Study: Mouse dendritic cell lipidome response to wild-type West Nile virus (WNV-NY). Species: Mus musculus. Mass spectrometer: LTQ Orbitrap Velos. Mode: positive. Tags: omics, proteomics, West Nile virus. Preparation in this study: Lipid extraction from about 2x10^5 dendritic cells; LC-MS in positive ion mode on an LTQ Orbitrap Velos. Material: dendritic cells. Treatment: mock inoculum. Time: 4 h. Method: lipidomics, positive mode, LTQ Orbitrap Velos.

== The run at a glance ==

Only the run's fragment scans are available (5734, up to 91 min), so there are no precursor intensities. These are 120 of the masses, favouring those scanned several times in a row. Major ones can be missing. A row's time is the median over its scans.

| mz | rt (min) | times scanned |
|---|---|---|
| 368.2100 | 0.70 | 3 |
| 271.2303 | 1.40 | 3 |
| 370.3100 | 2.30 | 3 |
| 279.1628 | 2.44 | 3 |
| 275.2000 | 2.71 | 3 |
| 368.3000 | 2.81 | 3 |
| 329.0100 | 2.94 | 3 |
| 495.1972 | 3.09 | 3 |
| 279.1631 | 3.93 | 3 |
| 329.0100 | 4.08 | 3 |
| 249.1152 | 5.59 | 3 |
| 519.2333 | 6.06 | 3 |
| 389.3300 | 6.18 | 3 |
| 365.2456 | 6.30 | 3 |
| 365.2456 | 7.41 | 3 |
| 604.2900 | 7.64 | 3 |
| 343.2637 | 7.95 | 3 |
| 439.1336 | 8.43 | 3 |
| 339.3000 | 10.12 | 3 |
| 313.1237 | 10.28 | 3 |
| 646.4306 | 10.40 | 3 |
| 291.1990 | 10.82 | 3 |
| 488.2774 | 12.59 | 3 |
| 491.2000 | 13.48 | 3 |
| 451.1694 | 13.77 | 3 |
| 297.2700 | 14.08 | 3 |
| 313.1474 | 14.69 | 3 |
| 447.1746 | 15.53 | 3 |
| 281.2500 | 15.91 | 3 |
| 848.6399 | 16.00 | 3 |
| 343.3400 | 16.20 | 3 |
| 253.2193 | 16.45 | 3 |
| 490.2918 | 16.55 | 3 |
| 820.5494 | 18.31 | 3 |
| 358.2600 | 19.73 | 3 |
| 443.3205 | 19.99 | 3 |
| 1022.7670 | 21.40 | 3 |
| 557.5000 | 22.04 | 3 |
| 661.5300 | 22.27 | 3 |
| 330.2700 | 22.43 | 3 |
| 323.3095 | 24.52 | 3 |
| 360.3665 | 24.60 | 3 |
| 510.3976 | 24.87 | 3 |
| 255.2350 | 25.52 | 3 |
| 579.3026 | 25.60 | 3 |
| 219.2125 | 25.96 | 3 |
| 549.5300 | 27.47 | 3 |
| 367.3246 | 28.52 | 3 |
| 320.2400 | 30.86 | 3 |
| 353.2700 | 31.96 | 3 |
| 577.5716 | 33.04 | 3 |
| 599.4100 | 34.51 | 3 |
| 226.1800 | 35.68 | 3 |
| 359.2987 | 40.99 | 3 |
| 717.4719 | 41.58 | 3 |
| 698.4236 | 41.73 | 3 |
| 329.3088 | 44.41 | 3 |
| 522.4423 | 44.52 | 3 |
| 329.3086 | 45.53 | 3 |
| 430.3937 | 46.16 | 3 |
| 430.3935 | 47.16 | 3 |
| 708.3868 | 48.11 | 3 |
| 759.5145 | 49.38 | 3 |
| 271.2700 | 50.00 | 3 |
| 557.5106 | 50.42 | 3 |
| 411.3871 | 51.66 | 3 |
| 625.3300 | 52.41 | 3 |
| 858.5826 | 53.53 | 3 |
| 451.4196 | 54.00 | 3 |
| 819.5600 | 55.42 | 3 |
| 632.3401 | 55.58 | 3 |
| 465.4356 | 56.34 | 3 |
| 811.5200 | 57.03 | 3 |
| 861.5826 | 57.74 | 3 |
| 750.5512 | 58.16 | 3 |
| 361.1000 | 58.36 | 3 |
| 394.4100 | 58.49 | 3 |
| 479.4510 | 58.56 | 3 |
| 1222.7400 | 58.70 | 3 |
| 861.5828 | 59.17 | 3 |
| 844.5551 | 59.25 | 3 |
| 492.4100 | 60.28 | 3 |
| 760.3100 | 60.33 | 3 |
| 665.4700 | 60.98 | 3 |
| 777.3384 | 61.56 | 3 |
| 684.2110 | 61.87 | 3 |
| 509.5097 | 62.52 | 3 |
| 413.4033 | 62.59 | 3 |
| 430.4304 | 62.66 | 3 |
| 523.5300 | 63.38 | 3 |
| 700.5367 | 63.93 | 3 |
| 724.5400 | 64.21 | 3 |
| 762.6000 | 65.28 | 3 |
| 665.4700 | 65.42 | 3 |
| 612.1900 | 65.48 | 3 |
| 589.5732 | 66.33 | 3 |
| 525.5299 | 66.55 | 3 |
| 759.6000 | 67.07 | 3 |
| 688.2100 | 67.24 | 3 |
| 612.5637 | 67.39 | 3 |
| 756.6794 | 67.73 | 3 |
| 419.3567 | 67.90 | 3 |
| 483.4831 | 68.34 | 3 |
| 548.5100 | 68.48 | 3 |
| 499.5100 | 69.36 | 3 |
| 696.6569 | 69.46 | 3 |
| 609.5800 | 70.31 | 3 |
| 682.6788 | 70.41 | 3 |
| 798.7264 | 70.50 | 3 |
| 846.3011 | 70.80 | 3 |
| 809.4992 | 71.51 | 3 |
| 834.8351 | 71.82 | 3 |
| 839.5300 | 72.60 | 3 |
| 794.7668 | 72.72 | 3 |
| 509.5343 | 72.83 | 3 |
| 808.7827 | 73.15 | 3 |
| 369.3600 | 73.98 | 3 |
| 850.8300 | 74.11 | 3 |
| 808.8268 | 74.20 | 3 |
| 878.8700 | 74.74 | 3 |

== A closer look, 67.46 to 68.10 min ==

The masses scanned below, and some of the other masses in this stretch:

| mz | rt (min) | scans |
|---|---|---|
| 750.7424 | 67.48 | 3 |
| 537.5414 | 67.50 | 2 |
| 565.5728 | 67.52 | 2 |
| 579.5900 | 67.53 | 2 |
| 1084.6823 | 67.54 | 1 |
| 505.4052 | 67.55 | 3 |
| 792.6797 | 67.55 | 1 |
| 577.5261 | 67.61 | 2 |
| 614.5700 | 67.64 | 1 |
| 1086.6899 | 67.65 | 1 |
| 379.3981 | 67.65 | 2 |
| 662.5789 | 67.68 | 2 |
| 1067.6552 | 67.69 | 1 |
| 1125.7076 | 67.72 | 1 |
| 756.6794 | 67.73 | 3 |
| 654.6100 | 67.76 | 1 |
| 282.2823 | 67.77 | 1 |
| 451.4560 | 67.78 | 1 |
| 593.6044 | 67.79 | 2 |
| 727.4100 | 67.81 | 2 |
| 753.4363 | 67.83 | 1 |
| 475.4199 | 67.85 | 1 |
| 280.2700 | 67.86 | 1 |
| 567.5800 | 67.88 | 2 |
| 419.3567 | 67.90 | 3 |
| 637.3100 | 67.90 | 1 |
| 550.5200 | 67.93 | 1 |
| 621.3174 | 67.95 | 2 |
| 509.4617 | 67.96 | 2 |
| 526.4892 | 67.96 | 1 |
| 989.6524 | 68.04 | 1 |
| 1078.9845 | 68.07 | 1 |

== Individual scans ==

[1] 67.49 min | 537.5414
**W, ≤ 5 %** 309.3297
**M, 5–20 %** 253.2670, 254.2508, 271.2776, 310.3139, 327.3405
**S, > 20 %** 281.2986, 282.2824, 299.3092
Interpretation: Ion C34H69N2O2+, likely [M+H]+ of C34H68N2O2; structure open. Likely class: Fatty Acyls.
Peaks: 253.2670: C16H33N2+; 254.2508: C16H32NO+; 271.2776: C16H35N2O+; 281.2986: C18H37N2+; 282.2824: C18H36NO+; 299.3092: C18H39N2O+; 309.3297: C20H41N2+; 310.3139: C20H40NO+; 327.3405: C20H43N2O+

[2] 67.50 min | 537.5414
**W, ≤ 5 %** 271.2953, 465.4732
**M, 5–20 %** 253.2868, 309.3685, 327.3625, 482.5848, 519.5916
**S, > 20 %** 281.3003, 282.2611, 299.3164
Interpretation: Ion formula C34H69N2O2+; adduct and structure open. This scan alone may not settle the call. Some main peaks are unassigned, so the spectrum may be mixed.

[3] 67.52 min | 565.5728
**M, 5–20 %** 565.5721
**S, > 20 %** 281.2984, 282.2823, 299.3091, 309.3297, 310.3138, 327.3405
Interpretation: Likely N-[2-(hexadecanoylamino)ethyl]octadecanamide, CCCCCCCCCCCCCCCCCC(=O)NCCNC(=O)CCCCCCCCCCCCCCC or a close isomer (C36H72N2O2, [M+H]+). Likely class: Fatty Acyls.
Peaks: 281.2984: C18H37N2+; 282.2823: C18H36NO+; 299.3091: C18H39N2O+; 309.3297: C20H41N2+; 310.3138: C20H40NO+; 327.3405: C20H43N2O+; 565.5721: C36H73N2O2+ precursor

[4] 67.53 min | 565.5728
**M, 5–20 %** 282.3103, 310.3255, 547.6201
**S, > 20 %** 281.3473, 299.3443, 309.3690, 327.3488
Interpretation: Ion formula C36H73N2O2+; adduct and structure open. This scan alone may not settle the call. Some main peaks are unassigned, so the spectrum may be mixed.

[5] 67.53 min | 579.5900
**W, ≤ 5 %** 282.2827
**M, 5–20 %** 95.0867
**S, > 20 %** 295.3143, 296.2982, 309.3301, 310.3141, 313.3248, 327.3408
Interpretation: [M+H]+ of C37H74N2O2; a weak lead is N-[2-(heptadecanoylamino)ethyl]octadecanamide, CCCCCCCCCCCCCCCCCC(=O)NCCNC(=O)CCCCCCCCCCCCCCCC or something close to it. Likely class: Fatty Acyls.
Peaks: 95.0867: C7H11+; 282.2827: C18H36NO+; 295.3143: C19H39N2+; 296.2982: C19H38NO+; 309.3301: C20H41N2+; 310.3141: C20H40NO+; 313.3248: C19H41N2O+; 327.3408: C20H43N2O+

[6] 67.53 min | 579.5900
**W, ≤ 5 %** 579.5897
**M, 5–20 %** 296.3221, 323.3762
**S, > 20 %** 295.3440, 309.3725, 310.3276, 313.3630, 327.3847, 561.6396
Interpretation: Ion formula C37H75N2O2+; adduct and structure open. This scan alone may not settle the call. Some main peaks are unassigned, so the spectrum may be mixed.

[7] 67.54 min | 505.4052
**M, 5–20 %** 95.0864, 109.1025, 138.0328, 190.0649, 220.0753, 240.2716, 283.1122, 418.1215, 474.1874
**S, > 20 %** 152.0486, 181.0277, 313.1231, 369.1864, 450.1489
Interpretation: By mass alone: 109.1025 C8H13+, 95.0864 C7H11+. No formula scored well. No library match.

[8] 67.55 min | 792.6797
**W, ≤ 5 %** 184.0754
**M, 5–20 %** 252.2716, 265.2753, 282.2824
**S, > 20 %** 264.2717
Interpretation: A weak lead: HexCer 42:2;O2, C48H91NO8, [M+H-H2O]+.
Peaks: 252.2716: C17H34N+; 264.2717: C18H34N+; 282.2824: C18H36NO+

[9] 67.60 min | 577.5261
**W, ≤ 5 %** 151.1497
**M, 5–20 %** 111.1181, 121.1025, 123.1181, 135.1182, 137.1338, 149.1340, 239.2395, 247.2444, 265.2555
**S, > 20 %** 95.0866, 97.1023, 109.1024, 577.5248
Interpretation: Ion formula C37H69O4+; adduct and structure open. Likely class: Glycerolipids.
Peaks: 95.0866: C7H11+; 97.1023: C7H13+; 109.1024: C8H13+; 111.1181: C8H15+; 121.1025: C9H13+; 123.1181: C9H15+; 135.1182: C10H15+; 137.1338: C10H17+; 149.1340: C11H17+; 151.1497: C11H19+; 239.2395: C16H31O+; 247.2444: C18H31+; 265.2555: C18H33O+; 577.5248: C37H69O4+ precursor

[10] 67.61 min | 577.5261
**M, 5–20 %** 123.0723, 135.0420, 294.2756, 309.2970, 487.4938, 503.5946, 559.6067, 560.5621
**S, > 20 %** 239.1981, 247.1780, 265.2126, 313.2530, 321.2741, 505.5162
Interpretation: Ion formula C37H69O4+; adduct and structure open. This scan alone may not settle the call. Some main peaks are unassigned, so the spectrum may be mixed.

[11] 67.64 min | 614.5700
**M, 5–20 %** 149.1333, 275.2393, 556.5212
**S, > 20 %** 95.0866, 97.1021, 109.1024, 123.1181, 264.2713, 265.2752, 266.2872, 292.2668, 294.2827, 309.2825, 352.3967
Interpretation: By mass alone: 123.1181 C9H15+, 109.1024 C8H13+, 97.1021 C7H13+, 95.0866 C7H11+. No formula scored well. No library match.

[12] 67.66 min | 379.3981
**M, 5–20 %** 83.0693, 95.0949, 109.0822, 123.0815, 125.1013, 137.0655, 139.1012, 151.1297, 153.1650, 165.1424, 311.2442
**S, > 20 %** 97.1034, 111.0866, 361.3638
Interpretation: Ion formula C26H51O+; adduct and structure open. This scan alone may not settle the call. Some main peaks are unassigned, so the spectrum may be mixed.

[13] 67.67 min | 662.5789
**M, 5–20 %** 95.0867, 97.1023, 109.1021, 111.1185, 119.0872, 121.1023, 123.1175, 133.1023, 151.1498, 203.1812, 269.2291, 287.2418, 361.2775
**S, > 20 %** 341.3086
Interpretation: Ion formula probably C41H76NO5+.
Peaks: 95.0867: C7H11+; 97.1023: C7H13+; 109.1021: C8H13+; 111.1185: C8H15+; 119.0872: C9H11+; 121.1023: C9H13+; 123.1175: C9H15+; 133.1023: C10H13+; 151.1498: C11H19+; 203.1812: C15H23+; 269.2291: C20H29+; 287.2418: C20H31O+; 341.3086: C21H41O3+; 361.2775: C23H37O3+

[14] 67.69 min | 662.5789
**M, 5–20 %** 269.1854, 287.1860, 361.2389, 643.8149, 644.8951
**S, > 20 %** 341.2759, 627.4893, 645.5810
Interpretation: Ion formula C41H76NO5+; adduct and structure open. This scan alone may not settle the call. Some main peaks are unassigned, so the spectrum may be mixed.

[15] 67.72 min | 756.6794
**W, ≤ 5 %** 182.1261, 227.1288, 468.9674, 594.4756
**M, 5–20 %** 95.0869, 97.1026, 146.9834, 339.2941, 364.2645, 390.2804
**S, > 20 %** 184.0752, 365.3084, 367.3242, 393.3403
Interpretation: By mass alone: 97.1026 C7H13+, 95.0869 C7H11+. No formula scored well. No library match.

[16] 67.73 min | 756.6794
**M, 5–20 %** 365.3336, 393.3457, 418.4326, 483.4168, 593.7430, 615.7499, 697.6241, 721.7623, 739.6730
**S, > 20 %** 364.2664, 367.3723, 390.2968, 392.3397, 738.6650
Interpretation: Ion formula probably C45H90NO7+.

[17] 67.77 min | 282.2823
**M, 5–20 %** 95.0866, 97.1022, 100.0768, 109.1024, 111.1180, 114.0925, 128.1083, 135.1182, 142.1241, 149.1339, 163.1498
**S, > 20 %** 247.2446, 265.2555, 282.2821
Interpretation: A weak lead: FA 18:1 amide, C18H35NO, [M+H]+.
Peaks: 95.0866: C7H11+; 97.1022: C7H13+; 100.0768: C5H10NO+; 109.1024: C8H13+; 111.1180: C8H15+; 114.0925: C6H12NO+; 128.1083: C7H14NO+; 135.1182: C10H15+; 142.1241: C8H16NO+; 149.1339: C11H17+; 247.2446: C18H31+; 265.2555: C18H33O+; 282.2821: C18H36NO+ precursor

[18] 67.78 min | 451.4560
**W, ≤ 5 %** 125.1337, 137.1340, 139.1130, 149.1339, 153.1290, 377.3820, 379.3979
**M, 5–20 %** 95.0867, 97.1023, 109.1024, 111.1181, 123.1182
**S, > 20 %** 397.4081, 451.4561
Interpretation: Formula candidates: C30H59O2+, score 0.73. Under C30H59O2+: fragments: 397.4081 C26H53O2+, 379.3979 C26H51O+, 377.3820 C26H49O+, 153.1290 C10H17O+, 149.1339 C11H17+, 139.1130 C9H15O+, 137.1340 C10H17+, 125.1337 C9H17+, 123.1182 C9H15+, 111.1181 C8H15+, 109.1024 C8H13+, 97.1023 C7H13+, 95.0867 C7H11+. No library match.

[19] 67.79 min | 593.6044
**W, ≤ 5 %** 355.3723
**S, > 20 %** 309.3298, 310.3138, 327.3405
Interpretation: Likely CCCCCCCCCCCCCCCCCC(=O)NCCNC(=O)CCCCCCCCCCCCCCCCC or a close isomer (C38H76N2O2, [M+H]+). Likely class: Fatty Acyls.
Peaks: 309.3298: C20H41N2+; 310.3138: C20H40NO+; 327.3405: C20H43N2O+; 355.3723: C22H47N2O+

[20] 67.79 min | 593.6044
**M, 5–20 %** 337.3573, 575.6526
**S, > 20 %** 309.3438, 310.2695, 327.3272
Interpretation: Ion formula C38H77N2O2+; adduct and structure open. This scan alone may not settle the call.
Peaks: 327.3272: C21H43O2+

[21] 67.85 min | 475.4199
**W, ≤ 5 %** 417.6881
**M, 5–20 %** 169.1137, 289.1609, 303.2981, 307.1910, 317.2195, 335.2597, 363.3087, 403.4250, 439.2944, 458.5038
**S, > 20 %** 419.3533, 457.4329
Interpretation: Ion formula probably C31H55O3+. This scan alone may not settle the call.

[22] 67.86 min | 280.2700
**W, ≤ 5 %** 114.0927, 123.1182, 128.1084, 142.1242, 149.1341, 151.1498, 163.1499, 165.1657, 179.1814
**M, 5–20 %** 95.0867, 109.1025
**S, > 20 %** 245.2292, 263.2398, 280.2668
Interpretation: No formula scored well. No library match.

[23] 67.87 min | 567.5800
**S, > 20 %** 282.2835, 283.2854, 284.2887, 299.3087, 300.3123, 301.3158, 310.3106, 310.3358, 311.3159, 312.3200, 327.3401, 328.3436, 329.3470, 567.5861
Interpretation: Ion formula C36H73N2O2+; adduct and structure open. The selected precursor is its M+2 isotope peak.

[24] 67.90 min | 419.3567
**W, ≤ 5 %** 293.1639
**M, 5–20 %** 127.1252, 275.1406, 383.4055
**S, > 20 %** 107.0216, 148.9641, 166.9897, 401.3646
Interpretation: Ion formula C27H47O3+; adduct and structure open. This scan alone may not settle the call. Some main peaks are unassigned, so the spectrum may be mixed.

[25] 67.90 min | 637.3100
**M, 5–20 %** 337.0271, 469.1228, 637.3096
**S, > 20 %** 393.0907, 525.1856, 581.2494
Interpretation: Mass differences fit C4H8 to 581.2494. Formula candidates: C27H50NaO15+, score 0.12. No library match.

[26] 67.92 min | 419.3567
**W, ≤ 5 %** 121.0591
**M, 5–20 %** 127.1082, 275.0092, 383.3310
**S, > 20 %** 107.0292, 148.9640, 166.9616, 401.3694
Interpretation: Ion formula C27H47O3+; adduct and structure open. This scan alone may not settle the call. Some main peaks are unassigned, so the spectrum may be mixed.

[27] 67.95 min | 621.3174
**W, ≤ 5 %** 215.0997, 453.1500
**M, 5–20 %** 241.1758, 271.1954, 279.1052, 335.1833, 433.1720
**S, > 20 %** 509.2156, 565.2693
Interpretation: Ion formula C33H51O7P2+; adduct and structure open. This scan alone may not settle the call. Some main peaks are unassigned, so the spectrum may be mixed.

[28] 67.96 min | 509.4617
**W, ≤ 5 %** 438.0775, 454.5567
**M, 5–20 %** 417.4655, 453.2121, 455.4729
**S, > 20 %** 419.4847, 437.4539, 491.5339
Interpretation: Ion formula probably C32H61O4+. This scan alone may not settle the call. Some main peaks are unassigned, so the spectrum may be mixed.

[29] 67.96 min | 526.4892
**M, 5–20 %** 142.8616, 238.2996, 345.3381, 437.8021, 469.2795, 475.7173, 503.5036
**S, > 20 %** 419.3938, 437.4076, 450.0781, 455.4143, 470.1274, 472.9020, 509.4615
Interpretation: Ion formula probably C32H64NO4+. This ion alone may not settle the call.

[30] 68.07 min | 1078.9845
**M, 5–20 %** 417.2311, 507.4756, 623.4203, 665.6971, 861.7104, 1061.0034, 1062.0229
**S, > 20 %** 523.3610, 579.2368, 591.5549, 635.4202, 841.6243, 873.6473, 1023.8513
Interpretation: Ion formula probably C70H128NO6+. Some main peaks are unassigned, so the spectrum may be mixed.

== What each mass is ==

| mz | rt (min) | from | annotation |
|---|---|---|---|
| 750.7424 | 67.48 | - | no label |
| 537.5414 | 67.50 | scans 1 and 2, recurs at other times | probably C34H68N2O2 [M+H]+ (perhaps background, or a peak's tail) |
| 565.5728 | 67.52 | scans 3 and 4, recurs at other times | likely N-[2-(hexadecanoylamino)ethyl]octadecanamide or an isomer, C36H72N2O2 [M+H]+, usually a lab contaminant (perhaps background, or a peak's tail) |
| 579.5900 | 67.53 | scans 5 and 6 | tentatively N-[2-(heptadecanoylamino)ethyl]octadecanamide or an isomer, C37H74N2O2 [M+H]+, usually a lab contaminant |
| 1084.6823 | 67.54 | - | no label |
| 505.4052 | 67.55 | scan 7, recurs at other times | no label (perhaps background, or a peak's tail) |
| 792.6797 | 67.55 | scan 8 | tentatively HexCer 42:2;O2, C48H91NO8 [M+H-H2O]+ |
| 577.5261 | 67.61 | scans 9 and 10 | C37H69O4+ |
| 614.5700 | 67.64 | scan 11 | no label |
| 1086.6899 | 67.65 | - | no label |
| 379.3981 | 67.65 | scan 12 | probably C26H51O+ (the spectrum may be mixed) |
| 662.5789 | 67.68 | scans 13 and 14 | tentatively C41H76NO5+ |
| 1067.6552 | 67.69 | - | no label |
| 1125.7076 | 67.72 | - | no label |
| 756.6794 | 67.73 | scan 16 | tentatively C45H90NO7+ |
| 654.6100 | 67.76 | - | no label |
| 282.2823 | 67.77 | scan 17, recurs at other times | tentatively FA 18:1 amide, C18H35NO [M+H]+, usually a lab contaminant (perhaps background, or a peak's tail) |
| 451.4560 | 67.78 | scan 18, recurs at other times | no label (perhaps background, or a peak's tail) |
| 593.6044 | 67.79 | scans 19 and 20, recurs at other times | likely CCCCCCCCCCCCCCCCCC(=O)NCCNC(=O)CCCCCCCCCCCCCCCCC or an isomer, C38H76N2O2 [M+H]+, usually a lab contaminant (perhaps background, or a peak's tail) |
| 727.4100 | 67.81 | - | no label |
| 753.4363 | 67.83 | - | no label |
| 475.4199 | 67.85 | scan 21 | tentatively C31H55O3+ |
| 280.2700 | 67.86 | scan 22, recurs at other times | no label (perhaps background, or a peak's tail) |
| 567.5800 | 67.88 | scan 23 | perhaps an isotope peak of C36H73N2O2+ |
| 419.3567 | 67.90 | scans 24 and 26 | probably C27H47O3+ (the spectrum may be mixed) |
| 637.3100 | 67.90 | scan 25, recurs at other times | no label (perhaps background, or a peak's tail) |
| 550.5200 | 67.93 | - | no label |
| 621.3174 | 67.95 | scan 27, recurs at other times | probably C33H51O7P2+ (the spectrum may be mixed) (perhaps background, or a peak's tail) |
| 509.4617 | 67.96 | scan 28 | tentatively C32H61O4+ (the spectrum may be mixed) |
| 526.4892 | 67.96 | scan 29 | tentatively C32H64NO4+ |
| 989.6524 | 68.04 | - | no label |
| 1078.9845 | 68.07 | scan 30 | tentatively C70H128NO6+ (the spectrum may be mixed) |